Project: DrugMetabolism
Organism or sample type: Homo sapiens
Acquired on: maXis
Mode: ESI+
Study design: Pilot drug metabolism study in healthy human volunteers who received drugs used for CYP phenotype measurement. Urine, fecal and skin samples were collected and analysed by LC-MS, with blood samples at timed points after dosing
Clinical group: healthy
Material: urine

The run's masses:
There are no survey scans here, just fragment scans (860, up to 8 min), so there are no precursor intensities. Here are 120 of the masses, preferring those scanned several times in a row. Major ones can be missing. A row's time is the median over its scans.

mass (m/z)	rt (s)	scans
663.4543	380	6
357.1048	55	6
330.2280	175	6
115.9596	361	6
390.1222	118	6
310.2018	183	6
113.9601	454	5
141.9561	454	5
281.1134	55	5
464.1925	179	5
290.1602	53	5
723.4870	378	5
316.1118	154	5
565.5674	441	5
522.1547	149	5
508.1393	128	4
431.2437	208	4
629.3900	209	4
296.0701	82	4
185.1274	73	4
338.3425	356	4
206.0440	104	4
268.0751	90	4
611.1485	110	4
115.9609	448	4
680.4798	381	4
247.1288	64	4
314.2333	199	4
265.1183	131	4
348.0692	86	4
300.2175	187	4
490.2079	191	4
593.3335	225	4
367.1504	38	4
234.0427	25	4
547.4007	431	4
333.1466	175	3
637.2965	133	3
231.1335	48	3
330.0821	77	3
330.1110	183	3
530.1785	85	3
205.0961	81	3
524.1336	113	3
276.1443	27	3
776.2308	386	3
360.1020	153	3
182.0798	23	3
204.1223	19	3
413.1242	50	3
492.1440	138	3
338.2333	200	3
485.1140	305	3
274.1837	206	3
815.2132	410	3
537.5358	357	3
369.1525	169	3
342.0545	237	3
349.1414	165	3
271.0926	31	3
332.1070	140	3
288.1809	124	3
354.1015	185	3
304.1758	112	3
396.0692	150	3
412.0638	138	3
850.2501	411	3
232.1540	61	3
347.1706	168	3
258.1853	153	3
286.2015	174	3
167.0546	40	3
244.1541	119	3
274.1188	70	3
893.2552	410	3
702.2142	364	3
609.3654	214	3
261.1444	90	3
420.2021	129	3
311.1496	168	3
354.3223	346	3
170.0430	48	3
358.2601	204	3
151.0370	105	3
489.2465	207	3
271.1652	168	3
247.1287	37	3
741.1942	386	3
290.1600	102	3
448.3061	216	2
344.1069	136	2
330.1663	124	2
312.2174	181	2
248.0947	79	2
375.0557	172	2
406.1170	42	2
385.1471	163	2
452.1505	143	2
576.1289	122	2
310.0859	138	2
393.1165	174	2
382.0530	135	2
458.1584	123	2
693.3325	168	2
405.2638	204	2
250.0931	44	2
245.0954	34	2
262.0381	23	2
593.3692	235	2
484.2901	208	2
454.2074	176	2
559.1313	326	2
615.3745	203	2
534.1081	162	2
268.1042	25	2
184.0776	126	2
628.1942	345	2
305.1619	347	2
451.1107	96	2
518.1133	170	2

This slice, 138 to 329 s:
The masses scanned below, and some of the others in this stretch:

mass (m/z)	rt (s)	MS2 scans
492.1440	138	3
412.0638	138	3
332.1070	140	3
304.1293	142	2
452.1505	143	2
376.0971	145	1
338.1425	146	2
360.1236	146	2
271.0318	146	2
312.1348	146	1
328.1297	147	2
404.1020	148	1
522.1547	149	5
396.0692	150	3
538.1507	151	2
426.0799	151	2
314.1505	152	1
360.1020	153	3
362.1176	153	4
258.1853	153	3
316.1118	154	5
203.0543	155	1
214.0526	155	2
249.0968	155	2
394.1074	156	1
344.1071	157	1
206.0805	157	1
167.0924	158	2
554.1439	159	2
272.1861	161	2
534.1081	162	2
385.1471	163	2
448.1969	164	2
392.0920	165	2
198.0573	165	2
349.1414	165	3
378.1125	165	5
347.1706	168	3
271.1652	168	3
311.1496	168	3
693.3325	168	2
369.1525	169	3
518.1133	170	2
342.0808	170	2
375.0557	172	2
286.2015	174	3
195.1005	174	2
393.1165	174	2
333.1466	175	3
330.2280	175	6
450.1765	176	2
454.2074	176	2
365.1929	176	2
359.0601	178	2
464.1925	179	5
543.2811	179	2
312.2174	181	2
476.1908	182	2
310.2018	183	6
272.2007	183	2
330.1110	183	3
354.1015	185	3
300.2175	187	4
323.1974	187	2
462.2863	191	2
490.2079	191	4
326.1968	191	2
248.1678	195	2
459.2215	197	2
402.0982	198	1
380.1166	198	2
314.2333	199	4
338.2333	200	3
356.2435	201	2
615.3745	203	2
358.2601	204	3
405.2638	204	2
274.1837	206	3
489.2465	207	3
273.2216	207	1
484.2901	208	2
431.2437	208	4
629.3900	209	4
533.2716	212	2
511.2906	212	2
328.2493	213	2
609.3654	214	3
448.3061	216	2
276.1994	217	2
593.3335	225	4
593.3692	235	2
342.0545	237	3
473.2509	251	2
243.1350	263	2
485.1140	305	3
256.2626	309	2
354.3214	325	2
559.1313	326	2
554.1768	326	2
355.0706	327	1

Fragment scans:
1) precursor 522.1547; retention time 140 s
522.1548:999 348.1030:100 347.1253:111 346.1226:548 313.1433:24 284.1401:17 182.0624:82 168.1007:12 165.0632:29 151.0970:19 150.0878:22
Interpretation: C23H28N3O9S+; most likely C23H27N3O9S as [M+H]+. No structure assigned. This scan alone may not settle the call. Confidence 0.72.
Fragment ions:
  182.0624: C9H12NOS+
  522.1548: precursor

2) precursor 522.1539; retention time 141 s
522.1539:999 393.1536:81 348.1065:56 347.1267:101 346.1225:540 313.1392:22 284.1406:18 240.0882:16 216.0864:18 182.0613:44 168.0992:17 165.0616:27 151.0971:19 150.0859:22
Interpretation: C23H28N3O9S+; most likely C23H27N3O9S as [M+H]+. No structure assigned. Confidence 0.72. Likely class: Organooxygen compounds. This scan alone may not settle the call.
Fragment ions:
  150.0859: C4H12N3O3+
  182.0613: C9H12NOS+
  393.1536: C20H25O8+
  522.1539: precursor

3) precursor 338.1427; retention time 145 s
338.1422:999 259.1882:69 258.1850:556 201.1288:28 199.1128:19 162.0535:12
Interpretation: C17H24NO4S+; most likely C17H23NO4S as [M+H]+. No structure assigned. Confidence 0.98.
Possible structures for C17H23NO4S [M+H]+ (probability):
  CN1CCC23CCCCC2C1Cc1ccc(OS(=O)(=O)O)cc13 (in silico), p=0.15
  other, p=0.85
Fragment ions:
  201.1288: C11H21OS+
  258.1850: C17H24NO+
  338.1422: precursor

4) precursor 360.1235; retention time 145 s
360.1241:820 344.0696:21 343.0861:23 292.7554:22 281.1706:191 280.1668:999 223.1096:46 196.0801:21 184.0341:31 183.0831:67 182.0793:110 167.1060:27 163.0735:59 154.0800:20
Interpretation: Comes out with scan 3, and the two masses fit one molecule, C17H23NO4S, as [M+H]+ there and [M+Na]+ here. So this ion is probably C17H23NNaO4S+.
Fragment ions:
  183.0831: C10H15OS+
  280.1668: C17H23NNaO+
  360.1241: precursor

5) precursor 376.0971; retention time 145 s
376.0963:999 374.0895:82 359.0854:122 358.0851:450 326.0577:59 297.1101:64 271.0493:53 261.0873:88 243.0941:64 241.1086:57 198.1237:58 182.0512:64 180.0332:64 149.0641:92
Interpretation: Elutes with scan 3, and the two masses fit one molecule, C17H23NO4S, as [M+H]+ there and [M+K]+ here. From this scan alone: [M+H]+ of C17H17N3O5S, probably COc1ccc2nc(S(=O)Cc3ncc(C(=O)O)c(OC)c3C)[nH]c2c1. This scan alone may not settle the call. Confidence 0.70.
Possible structures for C17H17N3O5S [M+H]+ (probability):
  COc1ccc2nc(S(=O)Cc3ncc(C(=O)O)c(OC)c3C)[nH]c2c1, p=0.70
  other, p=0.30
Fragment ions:
  180.0332: C5H10NO4S+
  243.0941: C14H15N2S+
  261.0873: C13H13N2O4+
  326.0577: C16H12N3O3S+
  358.0851: C17H16N3O4S+

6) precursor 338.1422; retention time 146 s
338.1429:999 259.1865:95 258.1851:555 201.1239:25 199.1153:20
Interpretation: C17H24NO4S+; most likely C17H23NO4S as [M+H]+. No structure assigned. This scan alone may not settle the call. Confidence 0.90.
Possible structures for C17H23NO4S [M+H]+ (probability):
  CN1CCC23CCCCC2C1Cc1ccc(OS(=O)(=O)O)cc13 (in silico), p=0.13
  other, p=0.87
Fragment ions:
  258.1851: C17H24NO+
  338.1429: precursor

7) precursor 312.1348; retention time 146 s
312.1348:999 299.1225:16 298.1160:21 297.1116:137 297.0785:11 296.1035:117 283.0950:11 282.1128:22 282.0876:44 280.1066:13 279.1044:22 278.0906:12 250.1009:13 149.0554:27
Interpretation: C17H18N3O3+; most likely C17H17N3O3 as [M+H]+. No structure assigned. Confidence 0.88.
Fragment ions:
  278.0906: C16H12N3O2+
  280.1066: C16H14N3O2+
  282.0876: C15H12N3O3+
  296.1035: C16H14N3O3+
  312.1348: precursor

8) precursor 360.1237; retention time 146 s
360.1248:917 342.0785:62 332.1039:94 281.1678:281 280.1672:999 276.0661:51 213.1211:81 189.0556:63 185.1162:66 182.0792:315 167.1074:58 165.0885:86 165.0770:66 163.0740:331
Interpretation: Elutes with scan 3, and together they fit one molecule, C17H23NO4S, as [M+H]+ there and [M+Na]+ here. That would make the ion C17H23NNaO4S+.
Fragment ions:
  163.0740: C10H11O2+
  165.0885: C8H14NaO2+
  185.1162: C10H17O3+
  280.1672: C17H23NNaO+
  360.1248: precursor

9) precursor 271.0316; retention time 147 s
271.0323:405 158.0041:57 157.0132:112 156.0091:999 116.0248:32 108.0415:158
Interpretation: [M+H]+, C9H10N4O2S2, c1(S(=O)(=O)Nc2nnc(C)s2)ccc(N)cc1, sulfamethizole [level 2] A positional isomer or stereoisomer could give the same spectrum.

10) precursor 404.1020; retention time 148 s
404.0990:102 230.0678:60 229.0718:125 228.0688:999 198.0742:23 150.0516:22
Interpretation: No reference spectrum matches. Tentative formulas, best first: C16H22NO9S+, score 0.36. Losses from the precursor: C6H8O6 to 228.0688.

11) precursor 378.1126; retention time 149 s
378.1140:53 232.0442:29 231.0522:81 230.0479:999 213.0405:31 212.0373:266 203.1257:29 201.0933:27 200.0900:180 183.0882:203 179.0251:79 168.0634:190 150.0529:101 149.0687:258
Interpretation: Level 3: related to the [M+H]+ ion of 5-hydroxyomeprazole, COc1ccc2[nH]c(S(=O)Cc3ncc(CO)c(OC)c3C)nc2c1, with +O (+15.9949 Da). That gives C17H19N3O5S ([M+H]+). Likely change: an extra oxygen (hydroxylated or oxidized form).
Fragment ions:
  150.0529: C8H8NO2+
  168.0634: C8H10NO3+
  179.0251: C8H7N2OS+
  200.0900: C9H14NO4+
  212.0373: C9H10NO3S+
  230.0479: C9H12NO4S+
  378.1140: precursor

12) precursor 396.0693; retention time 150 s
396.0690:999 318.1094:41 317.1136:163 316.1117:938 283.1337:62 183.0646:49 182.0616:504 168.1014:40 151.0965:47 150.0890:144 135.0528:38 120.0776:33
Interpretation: C16H18N3O5S2+; most likely C16H17N3O5S2 as [M+H]+. No structure assigned. Confidence 0.96.
Possible structures for C16H17N3O5S2 [M+H]+ (probability):
  COc1c(C)cnc(CSc2nc3ccc(OS(=O)(=O)O)cc3[nH]2)c1C (in silico), p=0.22
  other, p=0.78
Fragment ions:
  168.1014: C9H14NO2+
  182.0616: C9H12NOS+
  316.1117: C16H18N3O2S+
  318.1094: C15H16N3O5+
  396.0690: precursor

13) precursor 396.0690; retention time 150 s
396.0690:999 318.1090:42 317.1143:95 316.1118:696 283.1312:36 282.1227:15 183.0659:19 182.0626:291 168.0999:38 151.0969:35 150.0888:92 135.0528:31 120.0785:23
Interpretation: C16H18N3O5S2+; most likely C16H17N3O5S2 as [M+H]+. No structure assigned. Confidence 0.95.
Possible structures for C16H17N3O5S2 [M+H]+ (probability):
  COc1c(C)cnc(CSc2nc3ccc(OS(=O)(=O)O)cc3[nH]2)c1C (in silico), p=0.22
  other, p=0.78
Fragment ions:
  168.0999: C9H14NO2+
  182.0626: C9H12NOS+
  316.1118: C16H18N3O2S+
  318.1090: C15H16N3O5+
  396.0690: precursor

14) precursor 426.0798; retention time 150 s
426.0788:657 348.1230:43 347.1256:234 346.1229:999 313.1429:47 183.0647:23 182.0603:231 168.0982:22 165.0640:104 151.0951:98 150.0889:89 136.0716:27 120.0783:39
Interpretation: C17H20N3O6S2+; most likely C17H19N3O6S2 as [M+H]+. No structure assigned. This scan alone may not settle the call. Confidence 0.75.
Fragment ions:
  165.0640: C8H9N2O2+
  182.0603: C12H8NO+
  346.1229: C17H20N3O3S+

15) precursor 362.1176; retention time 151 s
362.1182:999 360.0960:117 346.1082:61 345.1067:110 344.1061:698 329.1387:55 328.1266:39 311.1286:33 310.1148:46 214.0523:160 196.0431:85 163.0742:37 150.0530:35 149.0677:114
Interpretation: C17H20N3O4S+; most likely C17H19N3O4S as [M+H]+. No structure assigned. Confidence 0.92.
Fragment ions:
  150.0530: C8H8NO2+
  163.0742: C10H11O2+
  196.0431: C9H10NO2S+
  214.0523: C9H12NO3S+
  310.1148: C17H16N3O3+
  328.1266: C17H18N3O4+
  344.1061: C17H18N3O3S+
  362.1182: precursor

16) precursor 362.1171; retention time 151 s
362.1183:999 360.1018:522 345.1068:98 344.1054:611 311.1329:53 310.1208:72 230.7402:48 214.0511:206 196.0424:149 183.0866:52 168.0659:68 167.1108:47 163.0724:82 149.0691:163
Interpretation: [M+H]+ of C17H19N3O4S; best candidate, uncertain: 5-hydroxyomeprazole, COc1ccc2nc([S+]([O-])Cc3ncc(CO)c(OC)c3C)[nH]c2c1. Confidence 0.56.
Possible structures for C17H19N3O4S [M+H]+ (probability):
  5-hydroxyomeprazole, COc1ccc2nc([S+]([O-])Cc3ncc(CO)c(OC)c3C)[nH]c2c1, p=0.56
  other, p=0.44
Fragment ions:
  149.0691: C8H9N2O+
  168.0659: C8H10NO3+
  196.0424: C9H10NO2S+
  214.0511: C9H12NO3S+
  344.1054: C17H18N3O3S+
  362.1183: precursor

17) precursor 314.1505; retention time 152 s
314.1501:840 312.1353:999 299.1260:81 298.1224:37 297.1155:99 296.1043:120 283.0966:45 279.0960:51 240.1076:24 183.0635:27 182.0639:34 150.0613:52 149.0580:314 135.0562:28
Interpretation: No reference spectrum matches. Tentative formulas, best first: C15H25NO4P+, score 0.26.

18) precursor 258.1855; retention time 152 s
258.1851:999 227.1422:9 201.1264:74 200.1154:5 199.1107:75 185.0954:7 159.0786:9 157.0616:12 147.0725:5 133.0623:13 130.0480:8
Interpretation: The ion is C17H24NO+. Confidence 1.00. Likely class: Morphinans.
Fragment ions:
  159.0786: C11H11O+
  185.0954: C13H13O+
  199.1107: C14H15O+
  201.1264: C14H17O+
  227.1422: C16H19O+
  258.1851: precursor

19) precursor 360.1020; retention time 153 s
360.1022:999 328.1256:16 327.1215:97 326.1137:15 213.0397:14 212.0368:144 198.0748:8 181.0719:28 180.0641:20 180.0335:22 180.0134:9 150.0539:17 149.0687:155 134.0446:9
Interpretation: Neutral formula C17H17N3O4S ([M+H]+); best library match Omeprazole sulfide 5-carboxylic acid, SMILES COc1ccc2[nH]c(SCc3ncc(C(=O)O)c(OC)c3C)nc2c1. No standard was run, so an isomer is possible.
Fragment ions:
  134.0446: C4H8NO4+
  150.0539: C8H8NO2+
  180.0641: C9H10NO3+ (*Cc1ncc(C(=O)O)c(OC)c1C)
  212.0368: C9H10NO3S+ (*SCc1ncc(C(=O)O)c(OC)c1C)
  326.1137: C17H16N3O4+
  360.1022: precursor

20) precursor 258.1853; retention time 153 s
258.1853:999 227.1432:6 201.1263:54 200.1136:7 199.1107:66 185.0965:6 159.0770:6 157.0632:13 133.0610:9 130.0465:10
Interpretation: The ion is C17H24NO+. Confidence 1.00.
Fragment ions:
  157.0632: C11H9O+
  185.0965: C13H13O+
  199.1107: C14H15O+
  201.1263: C14H17O+
  227.1432: C16H19O+
  258.1853: precursor

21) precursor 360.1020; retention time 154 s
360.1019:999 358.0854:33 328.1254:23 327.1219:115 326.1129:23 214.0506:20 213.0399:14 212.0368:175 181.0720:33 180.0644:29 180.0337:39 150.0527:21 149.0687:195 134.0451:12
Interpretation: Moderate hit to Omeprazole sulfide 5-carboxylic acid, COc1ccc2[nH]c(SCc3ncc(C(=O)O)c(OC)c3C)nc2c1; C17H17N3O4S as [M+H]+. The formula is firmer than the structure.
Fragment ions:
  134.0451: C4H8NO4+
  180.0644: C9H10NO3+
  212.0368: C9H10NO3S+
  326.1129: C17H16N3O4+
  360.1019: precursor

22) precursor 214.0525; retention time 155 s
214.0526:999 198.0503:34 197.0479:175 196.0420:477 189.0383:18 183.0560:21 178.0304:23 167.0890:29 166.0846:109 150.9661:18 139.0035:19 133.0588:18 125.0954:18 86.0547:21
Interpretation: Ion formula probably C9H12NO3S+. This scan alone may not settle the call. Confidence 0.73.
Fragment ions:
  166.0846: C9H12NO2+
  178.0304: C9H8NOS+
  196.0420: C9H10NO2S+
  214.0526: precursor

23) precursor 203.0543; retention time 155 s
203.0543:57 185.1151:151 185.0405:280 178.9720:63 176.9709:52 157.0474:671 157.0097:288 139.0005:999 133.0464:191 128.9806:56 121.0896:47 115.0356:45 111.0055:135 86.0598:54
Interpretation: Ion formula probably C8H11O6+. This scan alone may not settle the call. Much of the strong signal is not assigned to this ion.

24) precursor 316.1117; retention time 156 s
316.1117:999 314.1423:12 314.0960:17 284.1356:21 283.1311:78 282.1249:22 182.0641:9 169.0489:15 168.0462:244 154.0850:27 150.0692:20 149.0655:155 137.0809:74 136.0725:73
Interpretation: C16H17N3O2S, seen as [M+H]+; assigned to Omeprazole 4-desmethylthioether, COc1ccc2nc(SCc3[nH]cc(C)c(=O)c3C)[nH]c2c1. Confidence 0.93. Likely class: Benzimidazoles.
Possible structures for C16H17N3O2S [M+H]+ (probability):
  Omeprazole 4-desmethylthioether, COc1ccc2nc(SCc3[nH]cc(C)c(=O)c3C)[nH]c2c1, p=0.93
  other, p=0.07
Fragment ions:
  154.0850: C8H12NO2+
  168.0462: C8H10NOS+ (*SCc1[nH]cc(C)c(=O)c1C)
  282.1249: C16H16N3O2+
  316.1117: precursor

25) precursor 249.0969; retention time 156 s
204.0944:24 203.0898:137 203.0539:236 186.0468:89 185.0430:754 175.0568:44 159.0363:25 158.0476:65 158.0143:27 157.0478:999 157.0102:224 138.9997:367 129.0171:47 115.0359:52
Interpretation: C10H17O7+; most likely C10H16O7 as [M+H]+. No structure assigned. Confidence 0.99. Likely class: Carboxylic acids and derivatives.
Possible structures for C10H16O7 [M+H]+ (probability):
  CCOC(=O)CC(O)(CC(=O)OCC)C(=O)O, p=0.24
  5-ethoxy-3-ethoxycarbonyl-3-hydroxy-5-oxopentanoic acid, CCOC(=O)CC(O)(CC(=O)O)C(=O)OCC, p=0.13
  2-ethoxy-2-(2-ethoxy-2-oxoethyl)butanedioic acid, CCOC(=O)CC(CC(=O)O)(OCC)C(=O)O, p=0.04
  other, p=0.59
Fragment ions:
  129.0171: C5H5O4+
  157.0478: C7H9O4+
  185.0430: C8H9O5+
  203.0539: C8H11O6+
  203.0898: C9H15O5+

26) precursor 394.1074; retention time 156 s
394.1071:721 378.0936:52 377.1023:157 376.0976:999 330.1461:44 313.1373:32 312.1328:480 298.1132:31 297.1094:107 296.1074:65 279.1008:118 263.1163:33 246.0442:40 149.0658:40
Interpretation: Ion formula probably C17H20N3O6S+. This ion alone may not settle the call. Confidence 0.66.
Fragment ions:
  312.1328: C17H18N3O3+
  330.1461: C17H20N3O4+
  376.0976: C17H18N3O5S+
  394.1071: precursor

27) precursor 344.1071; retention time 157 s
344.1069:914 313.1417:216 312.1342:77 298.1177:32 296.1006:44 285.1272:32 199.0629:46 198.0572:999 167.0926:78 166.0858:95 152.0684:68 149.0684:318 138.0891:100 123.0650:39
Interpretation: Ion formula probably C17H18N3O3S+. Confidence 0.57.
Fragment ions:
  166.0858: C9H12NO2+
  198.0572: C9H12NO2S+
  296.1006: C16H14N3O3+
  312.1342: C17H18N3O3+
  344.1069: precursor

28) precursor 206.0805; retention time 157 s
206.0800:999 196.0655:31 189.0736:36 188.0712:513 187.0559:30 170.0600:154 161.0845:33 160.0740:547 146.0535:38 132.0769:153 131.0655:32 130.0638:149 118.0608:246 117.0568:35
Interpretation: C11H11NO3, [M+H]+: Indolelactic acid or an isomer (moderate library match). C(c1c[nH]c2ccccc12)C(O)C(=O)O.
Fragment ions:
  130.0638: C9H8N+
  160.0740: C10H10NO+
  170.0600: C11H8NO+
  188.0712: C11H10NO2+
  206.0800: precursor

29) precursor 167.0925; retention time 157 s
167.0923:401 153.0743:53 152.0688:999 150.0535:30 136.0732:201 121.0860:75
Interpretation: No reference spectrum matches. Tentative formulas, best first: C7H11N4O+, score 0.54.

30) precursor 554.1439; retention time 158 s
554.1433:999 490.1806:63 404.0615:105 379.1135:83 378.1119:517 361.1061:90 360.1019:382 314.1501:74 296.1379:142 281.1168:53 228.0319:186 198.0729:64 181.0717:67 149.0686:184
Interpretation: Ion formula probably C23H28N3O11S+. Confidence 0.58.
Fragment ions:
  228.0319: C9H10NO4S+
  296.1379: C17H18N3O2+
  490.1806: C23H28N3O9+

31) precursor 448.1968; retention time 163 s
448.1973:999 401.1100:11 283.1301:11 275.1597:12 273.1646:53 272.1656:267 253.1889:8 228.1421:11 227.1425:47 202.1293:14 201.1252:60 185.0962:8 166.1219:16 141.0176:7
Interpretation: C23H30NO8+; most likely C23H29NO8 as [M+H]+. No structure assigned. Confidence 0.91.
Fragment ions:
  166.1219: C10H16NO+
  201.1252: C14H17O+
  227.1425: C16H19O+
  272.1656: C17H22NO2+
  273.1646: C21H21+
  448.1973: precursor

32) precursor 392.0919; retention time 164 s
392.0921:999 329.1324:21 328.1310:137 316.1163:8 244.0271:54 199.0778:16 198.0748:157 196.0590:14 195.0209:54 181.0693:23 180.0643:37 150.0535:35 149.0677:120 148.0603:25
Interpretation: C17H18N3O6S+; most likely C17H17N3O6S as [M+H]+. No structure assigned. Confidence 0.93.
Possible structures for C17H17N3O6S [M+H]+ (probability):
  COc1ccc2nc(S(=O)(=O)Cc3ncc(C(=O)O)c(OC)c3C)[nH]c2c1 (in silico), p=0.17
  other, p=0.83
Fragment ions:
  148.0603: C5H10NO4+
  150.0535: C8H8NO2+
  180.0643: C9H10NO3+
  196.0590: C9H10NO4+
  198.0748: C9H12NO4+
  244.0271: C9H10NO5S+
  316.1163: C17H18NO5+
  392.0921: precursor

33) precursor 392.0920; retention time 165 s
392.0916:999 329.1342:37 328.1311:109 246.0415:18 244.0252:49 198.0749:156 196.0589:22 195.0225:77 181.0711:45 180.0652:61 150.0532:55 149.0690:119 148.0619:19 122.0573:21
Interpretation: C17H18N3O6S+; most likely C17H17N3O6S as [M+H]+. No structure assigned. Confidence 0.91. Likely class: Benzimidazoles.
Possible structures for C17H17N3O6S [M+H]+ (probability):
  COc1ccc2nc(S(=O)(=O)Cc3ncc(C(=O)O)c(OC)c3C)[nH]c2c1 (in silico), p=0.17
  other, p=0.83
Fragment ions:
  149.0690: C8H9N2O+
  150.0532: C8H8NO2+
  180.0652: C9H10NO3+
  196.0589: C9H10NO4+
  198.0749: C9H12NO4+
  244.0252: C9H10NO5S+
  246.0415: C9H12NO5S+
  392.0916: precursor

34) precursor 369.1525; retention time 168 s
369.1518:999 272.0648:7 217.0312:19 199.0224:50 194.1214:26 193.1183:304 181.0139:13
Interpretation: C16H26NaO8+; most likely C16H26O8 as [M+Na]+. No structure assigned. Confidence 0.95.
Fragment ions:
  181.0139: C8H5O5+
  193.1183: C10H18NaO2+
  199.0224: C8H7O6+
  217.0312: C6H10NaO7+
  369.1518: precursor

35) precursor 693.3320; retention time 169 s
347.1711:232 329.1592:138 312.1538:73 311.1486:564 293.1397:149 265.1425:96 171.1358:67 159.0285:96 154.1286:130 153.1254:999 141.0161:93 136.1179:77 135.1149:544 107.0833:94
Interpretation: Elutes with scan 34, and the two masses fit one molecule, C16H26O8, as [M+Na]+ there and [2M+H]+ here. That would make the ion C32H53O16+.
Fragment ions:
  135.1149: C10H15+
  153.1254: C10H17O+
  159.0285: C6H7O5+
  171.1358: C10H19O2+
  265.1425: C15H21O4+
  311.1486: C16H23O6+
  329.1592: C16H25O7+
  347.1711: C16H27O8+

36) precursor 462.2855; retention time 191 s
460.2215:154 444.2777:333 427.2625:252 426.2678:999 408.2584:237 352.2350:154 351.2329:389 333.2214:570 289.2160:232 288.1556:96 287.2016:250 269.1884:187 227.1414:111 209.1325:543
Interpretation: The ion is C26H40NO6+. Confidence 1.00.
Fragment ions:
  209.1325: C16H17+
  227.1414: C16H19O+
  269.1884: C19H25O+
  287.2016: C19H27O2+
  289.2160: C19H29O2+
  333.2214: C24H29O+
  351.2329: C24H31O2+

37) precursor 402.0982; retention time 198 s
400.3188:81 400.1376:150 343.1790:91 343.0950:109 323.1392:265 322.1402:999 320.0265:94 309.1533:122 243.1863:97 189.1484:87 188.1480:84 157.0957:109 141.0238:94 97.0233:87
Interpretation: Ion formula probably C18H21NNaO6S+. This ion alone may not settle the call. Confidence 0.69.
Fragment ions:
  322.1402: C18H21NNaO3+
  343.0950: C17H20NaO4S+

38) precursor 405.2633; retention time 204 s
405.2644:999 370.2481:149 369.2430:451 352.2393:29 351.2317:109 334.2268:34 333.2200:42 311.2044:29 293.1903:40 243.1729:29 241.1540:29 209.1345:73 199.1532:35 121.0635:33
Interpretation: The ion is C24H37O5+. Confidence 0.99. Likely class: Steroids and steroid derivatives.
Fragment ions:
  121.0635: C8H9O+
  243.1729: C17H23O+
  293.1903: C21H25O+
  333.2200: C24H29O+
  351.2317: C24H31O2+
  369.2430: C24H33O3+
  405.2644: precursor

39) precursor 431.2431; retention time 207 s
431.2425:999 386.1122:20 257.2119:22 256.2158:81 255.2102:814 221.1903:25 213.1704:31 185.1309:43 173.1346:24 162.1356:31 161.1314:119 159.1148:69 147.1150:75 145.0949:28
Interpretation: The ion is C25H35O6+. Confidence 0.98. Likely class: Steroids and steroid derivatives.
Fragment ions:
  147.1150: C11H15+
  159.1148: C12H15+
  161.1314: C12H17+
  185.1309: C14H17+
  255.2102: C19H27+
  431.2425: precursor

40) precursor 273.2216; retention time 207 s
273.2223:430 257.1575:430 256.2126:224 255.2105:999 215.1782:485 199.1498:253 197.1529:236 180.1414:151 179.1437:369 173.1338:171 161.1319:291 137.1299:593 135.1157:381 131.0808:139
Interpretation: The ion is C19H29O+. May be an in-source fragment. Confidence 1.00.
Fragment ions:
  135.1157: C10H15+
  161.1319: C12H17+
  179.1437: C12H19O+
  215.1782: C16H23+
  255.2105: C19H27+
  273.2223: precursor

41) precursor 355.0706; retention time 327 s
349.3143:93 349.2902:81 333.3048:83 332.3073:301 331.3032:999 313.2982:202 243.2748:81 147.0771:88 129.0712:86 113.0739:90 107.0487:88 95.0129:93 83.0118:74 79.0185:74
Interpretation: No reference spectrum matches. No formula scored well. Low-mass fragments fit 95.0129 C5H3O2+, 79.0185 C5H3O+.

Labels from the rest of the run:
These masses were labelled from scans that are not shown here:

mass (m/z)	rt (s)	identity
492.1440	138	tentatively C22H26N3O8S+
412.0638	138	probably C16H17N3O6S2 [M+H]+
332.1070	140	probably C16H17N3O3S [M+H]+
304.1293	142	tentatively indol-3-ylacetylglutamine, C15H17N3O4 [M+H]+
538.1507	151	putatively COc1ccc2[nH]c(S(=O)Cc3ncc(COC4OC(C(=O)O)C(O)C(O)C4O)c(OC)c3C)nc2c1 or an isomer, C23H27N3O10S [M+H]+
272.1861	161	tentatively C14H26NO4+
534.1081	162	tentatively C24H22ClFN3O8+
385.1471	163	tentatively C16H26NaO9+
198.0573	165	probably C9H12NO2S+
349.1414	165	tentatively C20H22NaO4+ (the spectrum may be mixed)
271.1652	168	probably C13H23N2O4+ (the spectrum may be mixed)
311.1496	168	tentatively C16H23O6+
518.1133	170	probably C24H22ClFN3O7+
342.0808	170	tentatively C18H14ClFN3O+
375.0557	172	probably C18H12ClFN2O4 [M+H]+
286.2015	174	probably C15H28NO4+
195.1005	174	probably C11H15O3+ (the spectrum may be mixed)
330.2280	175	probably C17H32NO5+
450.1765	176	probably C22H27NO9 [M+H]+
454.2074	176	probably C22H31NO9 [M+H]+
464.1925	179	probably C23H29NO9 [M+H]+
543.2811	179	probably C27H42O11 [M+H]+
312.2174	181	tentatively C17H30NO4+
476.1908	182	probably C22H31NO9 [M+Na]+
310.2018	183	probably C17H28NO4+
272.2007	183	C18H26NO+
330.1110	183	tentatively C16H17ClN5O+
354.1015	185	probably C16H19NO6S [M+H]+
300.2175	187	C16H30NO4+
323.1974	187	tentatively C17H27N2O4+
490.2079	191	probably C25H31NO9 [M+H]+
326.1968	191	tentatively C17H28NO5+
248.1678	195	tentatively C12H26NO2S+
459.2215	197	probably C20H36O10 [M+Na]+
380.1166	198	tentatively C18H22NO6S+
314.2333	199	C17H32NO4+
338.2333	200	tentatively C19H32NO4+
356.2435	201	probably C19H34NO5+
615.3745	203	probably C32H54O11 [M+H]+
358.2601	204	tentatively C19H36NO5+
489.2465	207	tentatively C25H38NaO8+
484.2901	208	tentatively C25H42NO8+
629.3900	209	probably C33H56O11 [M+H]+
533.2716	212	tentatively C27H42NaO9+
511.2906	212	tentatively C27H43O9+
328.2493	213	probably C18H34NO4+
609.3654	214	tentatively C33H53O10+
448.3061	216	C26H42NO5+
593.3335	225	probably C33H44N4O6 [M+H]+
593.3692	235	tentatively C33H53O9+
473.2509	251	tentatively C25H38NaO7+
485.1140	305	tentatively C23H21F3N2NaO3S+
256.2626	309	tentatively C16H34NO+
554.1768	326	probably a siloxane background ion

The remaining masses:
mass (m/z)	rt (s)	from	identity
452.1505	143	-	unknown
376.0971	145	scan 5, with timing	likely COc1ccc2nc(S(=O)Cc3ncc(C(=O)O)c(OC)c3C)[nH]c2c1, C17H17N3O5S [M+H]+, though it may just be [M+K]+ of the molecule that gives 338.1425 (C17H23NO4S)
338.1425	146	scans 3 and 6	probably C17H23NO4S [M+H]+
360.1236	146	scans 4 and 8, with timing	probably [M+Na]+ of the molecule that gives 338.1425 (C17H23NO4S)
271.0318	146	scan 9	putatively sulfamethizole, C9H10N4O2S2 [M+H]+, often an added standard
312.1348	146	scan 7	probably C17H17N3O3 [M+H]+
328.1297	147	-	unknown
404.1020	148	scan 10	unknown
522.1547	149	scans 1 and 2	probably C23H27N3O9S [M+H]+
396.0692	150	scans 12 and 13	probably C16H17N3O5S2 [M+H]+
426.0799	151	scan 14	probably C17H19N3O6S2 [M+H]+
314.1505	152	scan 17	unknown
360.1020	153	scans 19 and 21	putatively Omeprazole sulfide 5-carboxylic acid, C17H17N3O4S [M+H]+
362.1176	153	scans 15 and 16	tentatively 5-hydroxyomeprazole, C17H19N3O4S [M+H]+
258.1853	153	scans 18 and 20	C17H24NO+
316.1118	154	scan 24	Omeprazole 4-desmethylthioether, C16H17N3O2S [M+H]+
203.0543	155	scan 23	tentatively C8H11O6+ (the spectrum may be mixed)
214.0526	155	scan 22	tentatively C9H12NO3S+
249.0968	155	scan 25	probably C10H16O7 [M+H]+
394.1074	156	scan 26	tentatively C17H20N3O6S+
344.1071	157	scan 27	tentatively C17H18N3O3S+
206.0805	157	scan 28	tentatively Indolelactic acid or an isomer, C11H11NO3 [M+H]+
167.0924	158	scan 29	unknown
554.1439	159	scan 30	tentatively C23H28N3O11S+
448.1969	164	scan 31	probably C23H29NO8 [M+H]+
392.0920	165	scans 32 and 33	probably C17H17N3O6S [M+H]+
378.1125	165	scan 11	probably C17H19N3O5S [M+H]+
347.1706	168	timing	probably [M+H]+ of the molecule that gives 369.1525 (C16H26O8)
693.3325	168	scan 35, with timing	probably [2M+H]+ of the molecule that gives 369.1525 (C16H26O8)
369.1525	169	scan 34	probably C16H26O8 [M+Na]+
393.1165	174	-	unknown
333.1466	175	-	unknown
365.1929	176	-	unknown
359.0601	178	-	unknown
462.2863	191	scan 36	C26H40NO6+
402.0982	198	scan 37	tentatively C18H21NNaO6S+
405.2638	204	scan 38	C24H37O5+
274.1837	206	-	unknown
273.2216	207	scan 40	C19H29O+
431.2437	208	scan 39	C25H35O6+
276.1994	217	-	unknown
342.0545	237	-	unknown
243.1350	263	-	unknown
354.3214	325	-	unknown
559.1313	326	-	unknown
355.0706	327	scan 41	unknown

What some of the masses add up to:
- At 146 s, 2 masses probably come from one molecule, C17H23NO4S: 338.1425 [M+H]+ and 360.1236 [M+Na]+.
- At 169 s, 3 masses probably come from one molecule, C16H26O8: 369.1525 [M+Na]+, 347.1706 [M+H]+ and 693.3325 [2M+H]+.